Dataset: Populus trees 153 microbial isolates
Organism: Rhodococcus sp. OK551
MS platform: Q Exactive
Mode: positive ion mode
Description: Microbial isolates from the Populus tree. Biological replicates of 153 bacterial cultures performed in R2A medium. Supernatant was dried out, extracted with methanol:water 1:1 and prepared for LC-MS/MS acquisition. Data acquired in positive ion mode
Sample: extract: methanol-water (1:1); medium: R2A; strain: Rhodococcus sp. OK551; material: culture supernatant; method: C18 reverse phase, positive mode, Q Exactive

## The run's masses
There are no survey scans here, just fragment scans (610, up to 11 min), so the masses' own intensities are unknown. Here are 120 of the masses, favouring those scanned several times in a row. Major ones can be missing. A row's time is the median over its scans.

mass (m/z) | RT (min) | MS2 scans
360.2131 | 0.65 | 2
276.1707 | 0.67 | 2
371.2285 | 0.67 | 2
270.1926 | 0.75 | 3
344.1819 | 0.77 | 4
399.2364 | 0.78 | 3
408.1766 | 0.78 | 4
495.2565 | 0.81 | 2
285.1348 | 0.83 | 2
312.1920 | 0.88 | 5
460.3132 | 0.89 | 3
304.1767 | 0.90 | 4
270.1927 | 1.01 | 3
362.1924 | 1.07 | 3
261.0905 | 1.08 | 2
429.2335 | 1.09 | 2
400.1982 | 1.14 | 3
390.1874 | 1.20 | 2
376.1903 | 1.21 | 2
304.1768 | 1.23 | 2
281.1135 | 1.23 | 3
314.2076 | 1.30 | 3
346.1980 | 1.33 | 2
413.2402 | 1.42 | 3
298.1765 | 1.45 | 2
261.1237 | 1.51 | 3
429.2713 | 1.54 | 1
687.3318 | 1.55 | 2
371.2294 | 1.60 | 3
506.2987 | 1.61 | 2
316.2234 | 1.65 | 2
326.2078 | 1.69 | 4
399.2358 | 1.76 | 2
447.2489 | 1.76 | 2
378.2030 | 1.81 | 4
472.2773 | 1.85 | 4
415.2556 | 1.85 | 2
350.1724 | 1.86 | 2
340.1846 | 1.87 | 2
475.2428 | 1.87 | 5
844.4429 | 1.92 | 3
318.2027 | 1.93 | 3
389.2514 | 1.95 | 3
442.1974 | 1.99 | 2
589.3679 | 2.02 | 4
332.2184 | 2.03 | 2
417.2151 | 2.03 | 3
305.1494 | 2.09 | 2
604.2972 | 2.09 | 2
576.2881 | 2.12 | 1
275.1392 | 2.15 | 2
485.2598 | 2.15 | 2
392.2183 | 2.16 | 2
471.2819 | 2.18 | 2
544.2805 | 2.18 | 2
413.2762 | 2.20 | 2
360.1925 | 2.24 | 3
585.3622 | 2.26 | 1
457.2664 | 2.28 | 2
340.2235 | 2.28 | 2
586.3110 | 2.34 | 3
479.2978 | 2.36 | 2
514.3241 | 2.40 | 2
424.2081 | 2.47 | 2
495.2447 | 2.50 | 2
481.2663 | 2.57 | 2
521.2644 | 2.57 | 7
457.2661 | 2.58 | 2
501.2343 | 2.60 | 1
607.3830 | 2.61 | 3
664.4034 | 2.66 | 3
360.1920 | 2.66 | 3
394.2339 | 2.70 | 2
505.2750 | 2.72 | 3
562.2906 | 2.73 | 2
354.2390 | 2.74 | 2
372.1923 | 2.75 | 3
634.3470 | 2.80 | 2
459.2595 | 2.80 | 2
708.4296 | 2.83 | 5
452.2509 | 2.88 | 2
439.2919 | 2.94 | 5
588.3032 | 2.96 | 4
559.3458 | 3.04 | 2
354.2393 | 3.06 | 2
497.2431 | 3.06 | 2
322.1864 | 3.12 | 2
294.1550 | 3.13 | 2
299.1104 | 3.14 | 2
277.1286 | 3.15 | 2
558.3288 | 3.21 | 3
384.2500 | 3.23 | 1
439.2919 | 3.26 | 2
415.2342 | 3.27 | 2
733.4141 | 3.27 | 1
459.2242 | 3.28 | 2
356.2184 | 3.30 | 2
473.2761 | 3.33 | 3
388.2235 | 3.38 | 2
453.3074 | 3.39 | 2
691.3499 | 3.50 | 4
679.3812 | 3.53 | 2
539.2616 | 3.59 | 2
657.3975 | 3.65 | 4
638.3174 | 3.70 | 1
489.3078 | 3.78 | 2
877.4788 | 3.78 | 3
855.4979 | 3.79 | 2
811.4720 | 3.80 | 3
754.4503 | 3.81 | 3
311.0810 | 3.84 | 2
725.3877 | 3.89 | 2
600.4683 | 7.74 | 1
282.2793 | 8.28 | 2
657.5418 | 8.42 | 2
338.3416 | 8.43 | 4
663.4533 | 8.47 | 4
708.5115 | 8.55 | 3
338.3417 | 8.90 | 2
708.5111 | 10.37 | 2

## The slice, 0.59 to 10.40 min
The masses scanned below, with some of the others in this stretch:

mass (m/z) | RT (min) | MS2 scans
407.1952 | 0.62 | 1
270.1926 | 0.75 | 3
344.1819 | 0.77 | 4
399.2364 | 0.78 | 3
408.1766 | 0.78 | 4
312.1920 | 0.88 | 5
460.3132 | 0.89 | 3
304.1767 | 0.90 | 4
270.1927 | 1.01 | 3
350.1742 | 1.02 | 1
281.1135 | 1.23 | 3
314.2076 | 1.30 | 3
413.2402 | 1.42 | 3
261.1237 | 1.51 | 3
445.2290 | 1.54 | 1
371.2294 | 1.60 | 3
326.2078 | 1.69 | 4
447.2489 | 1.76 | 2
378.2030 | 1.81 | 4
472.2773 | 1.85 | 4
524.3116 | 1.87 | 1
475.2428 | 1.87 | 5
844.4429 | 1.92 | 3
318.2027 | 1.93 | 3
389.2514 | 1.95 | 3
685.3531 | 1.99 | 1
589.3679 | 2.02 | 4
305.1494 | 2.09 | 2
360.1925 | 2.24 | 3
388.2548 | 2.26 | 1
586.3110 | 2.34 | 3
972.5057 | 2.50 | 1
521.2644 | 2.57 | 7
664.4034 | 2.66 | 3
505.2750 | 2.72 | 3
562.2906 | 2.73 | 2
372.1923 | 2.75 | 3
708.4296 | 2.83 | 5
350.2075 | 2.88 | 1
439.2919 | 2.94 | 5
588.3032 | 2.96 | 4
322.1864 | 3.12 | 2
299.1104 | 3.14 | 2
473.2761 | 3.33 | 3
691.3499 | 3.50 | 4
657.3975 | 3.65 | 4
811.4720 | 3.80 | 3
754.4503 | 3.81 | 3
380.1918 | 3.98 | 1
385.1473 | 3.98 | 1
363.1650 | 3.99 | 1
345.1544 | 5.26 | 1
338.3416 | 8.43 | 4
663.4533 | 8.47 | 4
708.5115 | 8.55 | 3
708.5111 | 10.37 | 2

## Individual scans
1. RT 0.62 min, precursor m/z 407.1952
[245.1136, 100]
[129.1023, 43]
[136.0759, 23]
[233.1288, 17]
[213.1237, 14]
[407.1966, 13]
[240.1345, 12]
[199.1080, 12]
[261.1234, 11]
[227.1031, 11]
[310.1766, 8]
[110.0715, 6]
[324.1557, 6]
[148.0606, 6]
Candidate ion formulas, none certain: C16H31N4O6S+ 0.56. Top candidate: [M+H]+ of C16H30N4O6S. Assuming C16H31N4O6S+: fragments: 324.1557 C15H22N3O5+, 310.1766 C15H24N3O4+, 261.1234 C14H17N2O3+, 245.1136 C10H17N2O5+, 240.1345 C11H18N3O3+, 233.1288 C13H17N2O2+, 227.1031 C10H15N2O4+, 213.1237 C10H17N2O3+, 199.1080 C9H15N2O3+, 148.0606 C5H10NO4+, 136.0759 C8H10NO+, 110.0715 C5H8N3+.

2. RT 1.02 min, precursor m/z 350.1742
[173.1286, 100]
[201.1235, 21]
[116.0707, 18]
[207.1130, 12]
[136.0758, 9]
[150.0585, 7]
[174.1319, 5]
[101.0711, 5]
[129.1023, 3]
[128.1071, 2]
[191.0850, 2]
C14H28N3O5S+; most likely C14H27N3O5S as [M+H]+. No structure assigned. Confidence 0.87. Likely class: Carboxylic acids and derivatives.
Fragment ions:
- 207.1130 C11H15N2O2+
- 201.1235 C9H17N2O3+ (loss of C5H11NO2S)
- 173.1286 C8H17N2O2+ (loss of C6H11NO3S)
- 150.0585 C5H12NO2S+
- 136.0758 C8H10NO+
- 116.0707 C5H10NO2+
- 101.0711 C4H9N2O+
Ranked candidates for C14H27N3O5S [M+H]+:
- Thr-Val-Met, CSCCC(NC(=O)C(NC(=O)C(N)C(C)O)C(C)C)C(=O)O: 0.15
- not listed: 0.85

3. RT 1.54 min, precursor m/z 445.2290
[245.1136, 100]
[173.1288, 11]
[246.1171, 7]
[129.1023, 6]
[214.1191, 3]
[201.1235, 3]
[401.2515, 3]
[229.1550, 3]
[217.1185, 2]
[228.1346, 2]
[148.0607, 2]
C19H33N4O8+; most likely C19H32N4O8 as [M+H]+. No structure assigned. Confidence 0.88.
Fragment ions:
- 245.1136 C10H17N2O5+
- 173.1288 C8H17N2O2+

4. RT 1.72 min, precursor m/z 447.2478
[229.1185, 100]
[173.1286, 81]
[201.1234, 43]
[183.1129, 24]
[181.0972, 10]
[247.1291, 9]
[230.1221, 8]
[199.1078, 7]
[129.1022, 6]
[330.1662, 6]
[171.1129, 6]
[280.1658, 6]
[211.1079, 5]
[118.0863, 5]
Fragments with one fitting formula: 173.1286 C8H17N2O2+, 171.1129 C8H15N2O2+.

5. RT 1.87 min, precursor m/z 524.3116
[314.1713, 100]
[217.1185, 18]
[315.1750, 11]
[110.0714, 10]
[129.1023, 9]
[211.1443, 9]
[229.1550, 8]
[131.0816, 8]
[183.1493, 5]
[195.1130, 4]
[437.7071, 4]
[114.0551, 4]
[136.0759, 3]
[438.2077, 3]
Candidate ion formulas, none certain: C30H42N3O5+ 0.26. Fragments with one fitting formula: 131.0816 C5H11N2O2+, 110.0714 C5H8N3+.

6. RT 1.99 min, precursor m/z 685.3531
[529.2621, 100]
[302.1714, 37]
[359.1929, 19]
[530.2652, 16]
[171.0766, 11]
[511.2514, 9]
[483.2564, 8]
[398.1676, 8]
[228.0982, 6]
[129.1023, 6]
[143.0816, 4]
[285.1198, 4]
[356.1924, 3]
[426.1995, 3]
Fragments with one fitting formula: 171.0766 C7H11N2O3+.

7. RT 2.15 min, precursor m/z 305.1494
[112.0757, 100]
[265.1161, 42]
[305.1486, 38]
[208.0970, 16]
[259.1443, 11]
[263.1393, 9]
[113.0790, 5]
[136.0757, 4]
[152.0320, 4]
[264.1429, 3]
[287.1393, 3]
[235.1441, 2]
C16H21N2O4+; most likely C16H20N2O4 as [M+H]+. No structure assigned. Confidence 0.76.
Fragment ions:
- 305.1486 C16H21N2O4+ precursor
- 263.1393 C14H19N2O3+ (loss of C2H2O)
- 259.1443 C15H19N2O2+ (loss of CH2O2)
- 208.0970 C11H14NO3+ (loss of C5H7NO)
- 136.0757 C8H10NO+ (loss of C8H11NO3)
- 112.0757 C6H10NO+ (loss of C10H11NO3)
Ranked candidates for C16H20N2O4 [M+H]+:
- CC(=O)N1CCCC1C(=O)NC(Cc1ccccc1)C(=O)O: 0.22
- not listed: 0.78

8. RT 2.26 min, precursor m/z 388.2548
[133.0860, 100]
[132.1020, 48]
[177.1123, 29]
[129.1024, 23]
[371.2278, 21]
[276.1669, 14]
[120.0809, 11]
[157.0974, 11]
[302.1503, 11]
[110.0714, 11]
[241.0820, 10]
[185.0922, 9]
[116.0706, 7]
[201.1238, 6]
Ion formula probably C16H38NO9+. This scan alone may not settle the call. Confidence 0.77.
Fragment ions:
- 371.2278 C16H35O9+ (loss of NH3)
- 177.1123 C8H17O4+
- 133.0860 C6H13O3+

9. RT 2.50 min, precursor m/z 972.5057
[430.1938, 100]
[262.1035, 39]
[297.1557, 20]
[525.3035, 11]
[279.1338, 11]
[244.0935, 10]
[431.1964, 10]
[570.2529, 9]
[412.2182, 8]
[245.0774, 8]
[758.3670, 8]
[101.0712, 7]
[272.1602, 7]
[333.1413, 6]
Fragments with one fitting formula: 101.0712 C4H9N2O+.

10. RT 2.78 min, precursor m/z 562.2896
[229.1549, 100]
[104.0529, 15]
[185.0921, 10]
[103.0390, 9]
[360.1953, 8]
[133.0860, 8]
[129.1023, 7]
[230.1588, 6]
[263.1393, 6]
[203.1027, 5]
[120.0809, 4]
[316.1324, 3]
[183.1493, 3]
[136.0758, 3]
C24H44N5O8S+; most likely C24H43N5O8S as [M+H]+. No structure assigned. Confidence 0.87.
Fragment ions:
- 360.1953 C16H30N3O4S+
- 263.1393 C14H19N2O3+
- 229.1549 C11H21N2O3+
- 203.1027 C8H15N2O4+
- 185.0921 C8H13N2O3+
- 133.0860 C6H13O3+
- 104.0529 C4H10NS+
- 103.0390 C4H7O3+

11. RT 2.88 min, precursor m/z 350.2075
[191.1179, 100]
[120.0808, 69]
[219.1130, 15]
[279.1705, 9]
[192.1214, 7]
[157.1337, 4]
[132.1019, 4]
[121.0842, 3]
C18H28N3O4+; most likely C18H27N3O4 as [M+H]+. No structure assigned. Confidence 0.96.
Fragment ions:
- 279.1705 C15H23N2O3+ (loss of C3H5NO)
- 219.1130 C12H15N2O2+ (loss of C6H13NO2)
- 191.1179 C11H15N2O+ (loss of C7H13NO3)
- 157.1337 C8H17N2O+ (loss of C10H11NO3)
- 132.1019 C6H14NO2+
Ranked candidates for C18H27N3O4 [M+H]+:
- Ala-Phe-Leu, CC(C)CC(NC(=O)C(Cc1ccccc1)NC(=O)C(C)N)C(=O)O: 0.16
- Ala-Phe-Ile, CCC(C)C(NC(=O)C(Cc1ccccc1)NC(=O)C(C)N)C(=O)O: 0.12
- not listed: 0.72

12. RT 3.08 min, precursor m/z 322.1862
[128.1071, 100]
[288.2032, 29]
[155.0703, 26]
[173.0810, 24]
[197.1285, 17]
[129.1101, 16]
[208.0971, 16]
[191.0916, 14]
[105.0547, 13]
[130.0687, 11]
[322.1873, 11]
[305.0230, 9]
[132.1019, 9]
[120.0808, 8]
Candidate ion formulas, none certain: C14H28NO7+ 0.31. Fragments with one fitting formula: 173.0810 C8H13O4+, 132.1019 C6H14NO2+, 128.1071 C7H14NO+, 105.0547 C4H9O3+.

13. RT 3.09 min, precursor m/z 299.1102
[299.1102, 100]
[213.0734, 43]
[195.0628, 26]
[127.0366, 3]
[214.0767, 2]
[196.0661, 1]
[M+Na]+ of C12H20O7, probably 3R-[3R-(3R-Hydroxybutyryloxy)-butyryloxy)buteric acid, CC(O)CC(=O)OC(C)CC(=O)OC(C)CC(=O)O. Confidence 0.71.
Fragment ions:
- 299.1102 C12H20NaO7+ precursor
- 213.0734 C8H14NaO5+ (loss of C4H6O2)
- 195.0628 C8H12NaO4+ (loss of C4H8O3)
- 127.0366 C4H8NaO3+ (loss of C8H12O4)
Ranked candidates for C12H20O7 [M+Na]+:
- 3R-[3R-(3R-Hydroxybutyryloxy)-butyryloxy)buteric acid, CC(O)CC(=O)OC(C)CC(=O)OC(C)CC(=O)O: 0.71
- not listed: 0.29

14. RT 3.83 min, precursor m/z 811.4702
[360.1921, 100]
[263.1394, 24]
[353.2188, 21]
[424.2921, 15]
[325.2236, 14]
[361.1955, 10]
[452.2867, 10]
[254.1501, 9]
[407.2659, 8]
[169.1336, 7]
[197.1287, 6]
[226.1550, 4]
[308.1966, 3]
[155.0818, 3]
Ion formula probably C41H63N8O9+. Confidence 0.76.
Fragment ions:
- 263.1394 C14H19N2O3+
- 254.1501 C12H20N3O3+
- 197.1287 C10H17N2O2+
- 169.1336 C9H17N2O+

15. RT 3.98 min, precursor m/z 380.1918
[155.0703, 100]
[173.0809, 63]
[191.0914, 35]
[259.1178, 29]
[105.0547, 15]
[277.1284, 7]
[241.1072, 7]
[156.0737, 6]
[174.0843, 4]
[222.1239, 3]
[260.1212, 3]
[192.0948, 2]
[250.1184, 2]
[M+NH4]+ of C16H26O9; best candidate, uncertain: CC(O)CC(=O)OC(C)CC(=O)OC(C)CC(=O)OC(C)CC(=O)O. Confidence 0.57.
Fragment ions:
- 277.1284 C12H21O7+ (loss of C4H9NO2)
- 259.1178 C12H19O6+ (loss of C4H11NO3)
- 191.0914 C8H15O5+ (loss of C8H15NO4)
- 173.0809 C8H13O4+
- 155.0703 C8H11O3+
- 105.0547 C4H9O3+
Ranked candidates for C16H26O9 [M+NH4]+:
- CC(O)CC(=O)OC(C)CC(=O)OC(C)CC(=O)OC(C)CC(=O)O: 0.57
- not listed: 0.43

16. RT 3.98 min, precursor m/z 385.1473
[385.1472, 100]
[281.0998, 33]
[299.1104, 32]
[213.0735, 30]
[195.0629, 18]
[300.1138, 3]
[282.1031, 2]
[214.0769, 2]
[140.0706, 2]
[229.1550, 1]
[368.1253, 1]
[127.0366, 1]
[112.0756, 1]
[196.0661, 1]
Appears at about the same time as scan 15, and together they fit one molecule, C16H26O9, as [M+NH4]+ there and [M+Na]+ here. [M+Na]+ of C16H26O9, probably CC(O)CC(=O)OC(C)CC(=O)OC(C)CC(=O)OC(C)CC(=O)O. Confidence 0.78. Likely class: Carboxylic acids and derivatives.
Fragment ions:
- 385.1472 C16H26NaO9+ precursor
- 299.1104 C12H20NaO7+ (loss of C4H6O2)
- 281.0998 C12H18NaO6+ (loss of C4H8O3)
- 213.0735 C8H14NaO5+ (loss of C8H12O4)
- 195.0629 C8H12NaO4+ (loss of C8H14O5)
Ranked candidates for C16H26O9 [M+Na]+:
- CC(O)CC(=O)OC(C)CC(=O)OC(C)CC(=O)OC(C)CC(=O)O: 0.78
- not listed: 0.22

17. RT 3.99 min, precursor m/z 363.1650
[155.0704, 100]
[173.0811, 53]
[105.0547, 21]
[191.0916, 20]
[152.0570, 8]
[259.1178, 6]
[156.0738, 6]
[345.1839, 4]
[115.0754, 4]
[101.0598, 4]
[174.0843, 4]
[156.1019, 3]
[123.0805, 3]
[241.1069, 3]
Comes out with scan 16, and the two masses fit one molecule, C16H26O9, as [M+Na]+ there and [M+H]+ here. [M+H]+ of C16H26O9; best candidate, uncertain: CC(O)CC(=O)OC(C)CC(=O)OC(C)CC(=O)OC(C)CC(=O)O. Confidence 0.58.
Fragment ions:
- 259.1178 C12H19O6+ (loss of C4H8O3)
- 191.0916 C8H15O5+ (loss of C8H12O4)
- 173.0811 C8H13O4+ (loss of C8H14O5)
- 155.0704 C8H11O3+
- 115.0754 C6H11O2+
- 105.0547 C4H9O3+
- 101.0598 C5H9O2+
Ranked candidates for C16H26O9 [M+H]+:
- CC(O)CC(=O)OC(C)CC(=O)OC(C)CC(=O)OC(C)CC(=O)O: 0.58
- not listed: 0.42

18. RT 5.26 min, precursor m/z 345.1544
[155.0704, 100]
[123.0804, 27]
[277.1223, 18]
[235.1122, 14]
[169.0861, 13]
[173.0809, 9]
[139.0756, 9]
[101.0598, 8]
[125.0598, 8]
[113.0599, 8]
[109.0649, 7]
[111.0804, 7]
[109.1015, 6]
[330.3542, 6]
Ion formula probably C16H25O8+. Confidence 0.69.
Fragment ions:
- 173.0809 C8H13O4+ (loss of C8H12O4)
- 169.0861 C9H13O3+ (loss of C7H12O5)
- 155.0704 C8H11O3+ (loss of C8H14O5)
- 139.0756 C8H11O2+
- 125.0598 C7H9O2+
- 123.0804 C8H11O+
- 113.0599 C6H9O2+
- 111.0804 C7H11O+
- 109.1015 C8H13+
- 109.0649 C7H9O+
- 101.0598 C5H9O2+

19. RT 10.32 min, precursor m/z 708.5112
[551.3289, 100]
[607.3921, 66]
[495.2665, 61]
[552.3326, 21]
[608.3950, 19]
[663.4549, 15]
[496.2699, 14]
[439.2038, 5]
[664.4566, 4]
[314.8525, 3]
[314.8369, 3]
Candidate ion formulas, none certain: C44H71NO4P+ 0.10. Precursor loses C2H7N to 663.4549.

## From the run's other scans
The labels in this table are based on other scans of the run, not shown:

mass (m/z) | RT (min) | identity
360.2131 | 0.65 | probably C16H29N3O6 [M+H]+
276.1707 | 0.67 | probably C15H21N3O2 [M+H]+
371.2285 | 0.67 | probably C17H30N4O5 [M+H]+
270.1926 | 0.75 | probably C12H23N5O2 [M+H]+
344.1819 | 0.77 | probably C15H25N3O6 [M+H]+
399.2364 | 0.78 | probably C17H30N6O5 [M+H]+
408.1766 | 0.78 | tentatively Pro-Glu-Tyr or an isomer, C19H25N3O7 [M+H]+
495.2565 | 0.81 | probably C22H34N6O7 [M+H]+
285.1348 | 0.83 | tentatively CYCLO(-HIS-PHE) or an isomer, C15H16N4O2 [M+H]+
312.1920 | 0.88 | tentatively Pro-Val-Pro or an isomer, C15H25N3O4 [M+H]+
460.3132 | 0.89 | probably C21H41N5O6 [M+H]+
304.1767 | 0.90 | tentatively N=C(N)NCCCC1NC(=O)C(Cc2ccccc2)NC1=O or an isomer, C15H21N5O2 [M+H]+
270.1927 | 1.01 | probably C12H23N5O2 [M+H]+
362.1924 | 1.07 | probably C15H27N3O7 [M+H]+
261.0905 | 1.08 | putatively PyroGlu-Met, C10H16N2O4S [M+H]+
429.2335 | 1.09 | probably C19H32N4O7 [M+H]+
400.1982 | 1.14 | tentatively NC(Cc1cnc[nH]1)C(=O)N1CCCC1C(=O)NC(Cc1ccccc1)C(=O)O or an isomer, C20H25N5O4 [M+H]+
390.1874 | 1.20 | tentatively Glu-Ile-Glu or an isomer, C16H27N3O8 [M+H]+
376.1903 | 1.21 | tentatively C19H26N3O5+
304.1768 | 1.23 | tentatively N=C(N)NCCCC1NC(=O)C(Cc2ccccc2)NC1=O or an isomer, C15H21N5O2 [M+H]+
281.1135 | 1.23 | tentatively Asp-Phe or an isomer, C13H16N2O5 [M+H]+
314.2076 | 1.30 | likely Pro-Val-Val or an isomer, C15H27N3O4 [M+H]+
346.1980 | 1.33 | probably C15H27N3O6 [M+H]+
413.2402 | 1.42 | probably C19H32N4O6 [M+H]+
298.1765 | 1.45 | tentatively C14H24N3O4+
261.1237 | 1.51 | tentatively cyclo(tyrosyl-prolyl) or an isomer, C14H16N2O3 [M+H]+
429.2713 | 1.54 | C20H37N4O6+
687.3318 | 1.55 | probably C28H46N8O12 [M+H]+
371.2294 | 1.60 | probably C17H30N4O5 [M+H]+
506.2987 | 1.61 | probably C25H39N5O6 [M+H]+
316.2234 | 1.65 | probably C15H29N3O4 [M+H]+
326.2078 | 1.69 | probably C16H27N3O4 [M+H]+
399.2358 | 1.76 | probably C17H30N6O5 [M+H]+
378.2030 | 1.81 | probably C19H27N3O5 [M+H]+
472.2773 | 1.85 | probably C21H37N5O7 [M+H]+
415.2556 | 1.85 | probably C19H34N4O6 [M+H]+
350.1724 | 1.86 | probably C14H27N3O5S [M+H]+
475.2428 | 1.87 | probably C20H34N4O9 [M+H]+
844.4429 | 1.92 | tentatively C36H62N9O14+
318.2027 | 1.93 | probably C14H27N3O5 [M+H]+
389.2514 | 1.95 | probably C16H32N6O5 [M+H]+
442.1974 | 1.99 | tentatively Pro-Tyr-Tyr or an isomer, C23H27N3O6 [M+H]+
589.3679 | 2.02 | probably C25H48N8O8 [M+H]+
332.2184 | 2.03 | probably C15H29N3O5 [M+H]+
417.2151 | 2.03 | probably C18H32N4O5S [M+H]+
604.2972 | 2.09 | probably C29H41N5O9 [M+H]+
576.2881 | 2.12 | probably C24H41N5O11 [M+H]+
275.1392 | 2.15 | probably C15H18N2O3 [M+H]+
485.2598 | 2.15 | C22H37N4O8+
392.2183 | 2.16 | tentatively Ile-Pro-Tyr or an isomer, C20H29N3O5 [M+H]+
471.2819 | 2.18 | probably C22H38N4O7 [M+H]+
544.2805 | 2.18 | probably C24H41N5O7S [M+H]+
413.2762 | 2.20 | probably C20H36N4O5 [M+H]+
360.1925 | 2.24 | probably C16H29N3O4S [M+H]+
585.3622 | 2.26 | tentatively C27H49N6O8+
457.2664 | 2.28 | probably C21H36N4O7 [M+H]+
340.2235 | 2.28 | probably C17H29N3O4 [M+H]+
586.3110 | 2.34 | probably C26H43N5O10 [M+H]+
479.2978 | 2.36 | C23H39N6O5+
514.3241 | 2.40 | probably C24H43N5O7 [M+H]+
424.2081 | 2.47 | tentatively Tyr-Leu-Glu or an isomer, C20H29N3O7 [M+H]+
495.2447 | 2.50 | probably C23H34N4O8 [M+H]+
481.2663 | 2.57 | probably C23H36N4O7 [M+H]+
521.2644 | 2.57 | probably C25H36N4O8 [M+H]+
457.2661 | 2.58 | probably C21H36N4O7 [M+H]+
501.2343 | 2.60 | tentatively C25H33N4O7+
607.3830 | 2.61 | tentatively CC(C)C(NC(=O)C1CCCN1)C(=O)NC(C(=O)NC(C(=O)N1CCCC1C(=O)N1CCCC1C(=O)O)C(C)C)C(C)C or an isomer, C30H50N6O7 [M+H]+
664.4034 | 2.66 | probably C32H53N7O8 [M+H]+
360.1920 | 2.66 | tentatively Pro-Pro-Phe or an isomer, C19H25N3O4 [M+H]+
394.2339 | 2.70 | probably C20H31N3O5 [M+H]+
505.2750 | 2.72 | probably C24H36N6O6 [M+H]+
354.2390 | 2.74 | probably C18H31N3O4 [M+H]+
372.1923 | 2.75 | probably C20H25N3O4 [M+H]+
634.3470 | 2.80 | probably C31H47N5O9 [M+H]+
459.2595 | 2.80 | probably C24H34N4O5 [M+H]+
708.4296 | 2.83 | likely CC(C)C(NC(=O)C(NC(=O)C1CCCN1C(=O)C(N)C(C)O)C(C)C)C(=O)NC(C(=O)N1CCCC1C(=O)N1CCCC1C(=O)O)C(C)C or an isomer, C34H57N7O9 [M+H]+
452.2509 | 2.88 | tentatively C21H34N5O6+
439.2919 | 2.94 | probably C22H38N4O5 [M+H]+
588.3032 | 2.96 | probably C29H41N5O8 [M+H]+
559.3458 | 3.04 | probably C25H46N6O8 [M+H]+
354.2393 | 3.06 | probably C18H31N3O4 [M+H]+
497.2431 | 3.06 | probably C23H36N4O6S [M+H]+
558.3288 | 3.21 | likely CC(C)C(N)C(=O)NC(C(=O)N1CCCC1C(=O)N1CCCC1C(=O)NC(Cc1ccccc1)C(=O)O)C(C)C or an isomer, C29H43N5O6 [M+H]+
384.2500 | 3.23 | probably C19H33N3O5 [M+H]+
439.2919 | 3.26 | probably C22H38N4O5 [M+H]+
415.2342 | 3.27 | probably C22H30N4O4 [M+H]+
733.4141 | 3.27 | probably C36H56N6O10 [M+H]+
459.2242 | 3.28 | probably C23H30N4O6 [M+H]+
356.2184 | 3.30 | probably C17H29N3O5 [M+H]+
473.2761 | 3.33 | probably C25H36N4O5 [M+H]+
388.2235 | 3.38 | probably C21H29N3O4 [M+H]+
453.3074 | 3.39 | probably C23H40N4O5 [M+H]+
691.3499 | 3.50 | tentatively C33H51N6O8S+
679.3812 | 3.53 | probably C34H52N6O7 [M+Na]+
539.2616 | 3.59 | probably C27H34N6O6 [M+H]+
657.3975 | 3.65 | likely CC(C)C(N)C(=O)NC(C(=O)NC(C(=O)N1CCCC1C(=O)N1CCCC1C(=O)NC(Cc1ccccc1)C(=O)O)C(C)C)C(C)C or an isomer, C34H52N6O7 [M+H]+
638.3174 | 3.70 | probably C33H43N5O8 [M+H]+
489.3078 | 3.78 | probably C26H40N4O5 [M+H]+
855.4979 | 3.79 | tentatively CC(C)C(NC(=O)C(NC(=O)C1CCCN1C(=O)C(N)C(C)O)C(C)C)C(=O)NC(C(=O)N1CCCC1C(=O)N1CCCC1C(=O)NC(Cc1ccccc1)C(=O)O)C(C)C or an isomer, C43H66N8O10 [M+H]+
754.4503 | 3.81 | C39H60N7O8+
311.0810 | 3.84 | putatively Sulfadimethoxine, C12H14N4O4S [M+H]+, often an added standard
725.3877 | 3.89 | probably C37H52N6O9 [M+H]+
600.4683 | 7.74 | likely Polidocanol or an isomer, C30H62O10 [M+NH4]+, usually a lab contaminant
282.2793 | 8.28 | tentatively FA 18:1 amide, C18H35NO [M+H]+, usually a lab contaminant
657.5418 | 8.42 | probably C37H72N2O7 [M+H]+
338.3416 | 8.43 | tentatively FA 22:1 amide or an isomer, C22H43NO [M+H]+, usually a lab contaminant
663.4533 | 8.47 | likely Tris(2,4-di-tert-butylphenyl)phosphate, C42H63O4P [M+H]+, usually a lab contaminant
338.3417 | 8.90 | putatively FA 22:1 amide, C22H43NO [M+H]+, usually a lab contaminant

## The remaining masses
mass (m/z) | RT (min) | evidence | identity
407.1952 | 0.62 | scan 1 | unlabelled
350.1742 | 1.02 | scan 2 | probably C14H27N3O5S [M+H]+
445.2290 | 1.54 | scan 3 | probably C19H32N4O8 [M+H]+
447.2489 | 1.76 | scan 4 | unlabelled
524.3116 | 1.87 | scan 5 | unlabelled
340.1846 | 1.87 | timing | probably [M+Na]+ of the molecule that gives 318.2027 (C14H27N3O5)
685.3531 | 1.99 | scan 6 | unlabelled
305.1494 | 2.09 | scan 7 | probably C16H20N2O4 [M+H]+
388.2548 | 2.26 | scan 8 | tentatively C16H38NO9+, in a PEG-type series, so probably a contaminant
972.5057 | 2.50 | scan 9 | unlabelled
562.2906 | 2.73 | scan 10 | probably C24H43N5O8S [M+H]+
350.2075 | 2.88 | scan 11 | probably C18H27N3O4 [M+H]+
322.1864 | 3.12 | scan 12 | unlabelled
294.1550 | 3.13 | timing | probably [M+NH4]+ of the molecule that gives 299.1104 (C12H20O7)
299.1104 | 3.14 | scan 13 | likely 3R-[3R-(3R-Hydroxybutyryloxy)-butyryloxy)buteric acid, C12H20O7 [M+Na]+
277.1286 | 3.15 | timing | probably [M+H]+ of the molecule that gives 299.1104 (C12H20O7)
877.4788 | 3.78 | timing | probably [M+Na]+ of the molecule that gives 855.4979 (C43H66N8O10)
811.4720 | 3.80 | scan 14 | tentatively C41H63N8O9+
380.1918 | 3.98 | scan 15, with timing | probably [M+NH4]+ of the molecule that gives 385.1473 (C16H26O9)
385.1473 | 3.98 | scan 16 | likely CC(O)CC(=O)OC(C)CC(=O)OC(C)CC(=O)OC(C)CC(=O)O, C16H26O9 [M+Na]+
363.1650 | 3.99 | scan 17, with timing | probably [M+H]+ of the molecule that gives 385.1473 (C16H26O9)
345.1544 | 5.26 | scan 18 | tentatively C16H25O8+
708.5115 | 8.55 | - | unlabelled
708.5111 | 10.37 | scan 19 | unlabelled

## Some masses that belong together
- At 1.93 min, 2 masses probably come from one molecule, C14H27N3O5: 318.2027 [M+H]+ and 340.1846 [M+Na]+.
- At 3.14 min, 3 masses probably come from one molecule, likely 3R-[3R-(3R-Hydroxybutyryloxy)-butyryloxy)buteric acid (C12H20O7): 299.1104 [M+Na]+, 277.1286 [M+H]+ and 294.1550 [M+NH4]+.
- At 3.79 min, 2 masses probably come from one molecule, tentatively CC(C)C(NC(=O)C(NC(=O)C1CCCN1C(=O)C(N)C(C)O)C(C)C)C(=O)NC(C(=O)N1CCCC1C(=O)N1CCCC1C(=O)NC(Cc1ccccc1)C(=O)O)C(C)C or an isomer (C43H66N8O10): 855.4979 [M+H]+ and 877.4788 [M+Na]+.
- At 3.98 min, 3 masses probably come from one molecule, likely CC(O)CC(=O)OC(C)CC(=O)OC(C)CC(=O)OC(C)CC(=O)O (C16H26O9): 385.1473 [M+Na]+, 363.1650 [M+H]+ and 380.1918 [M+NH4]+.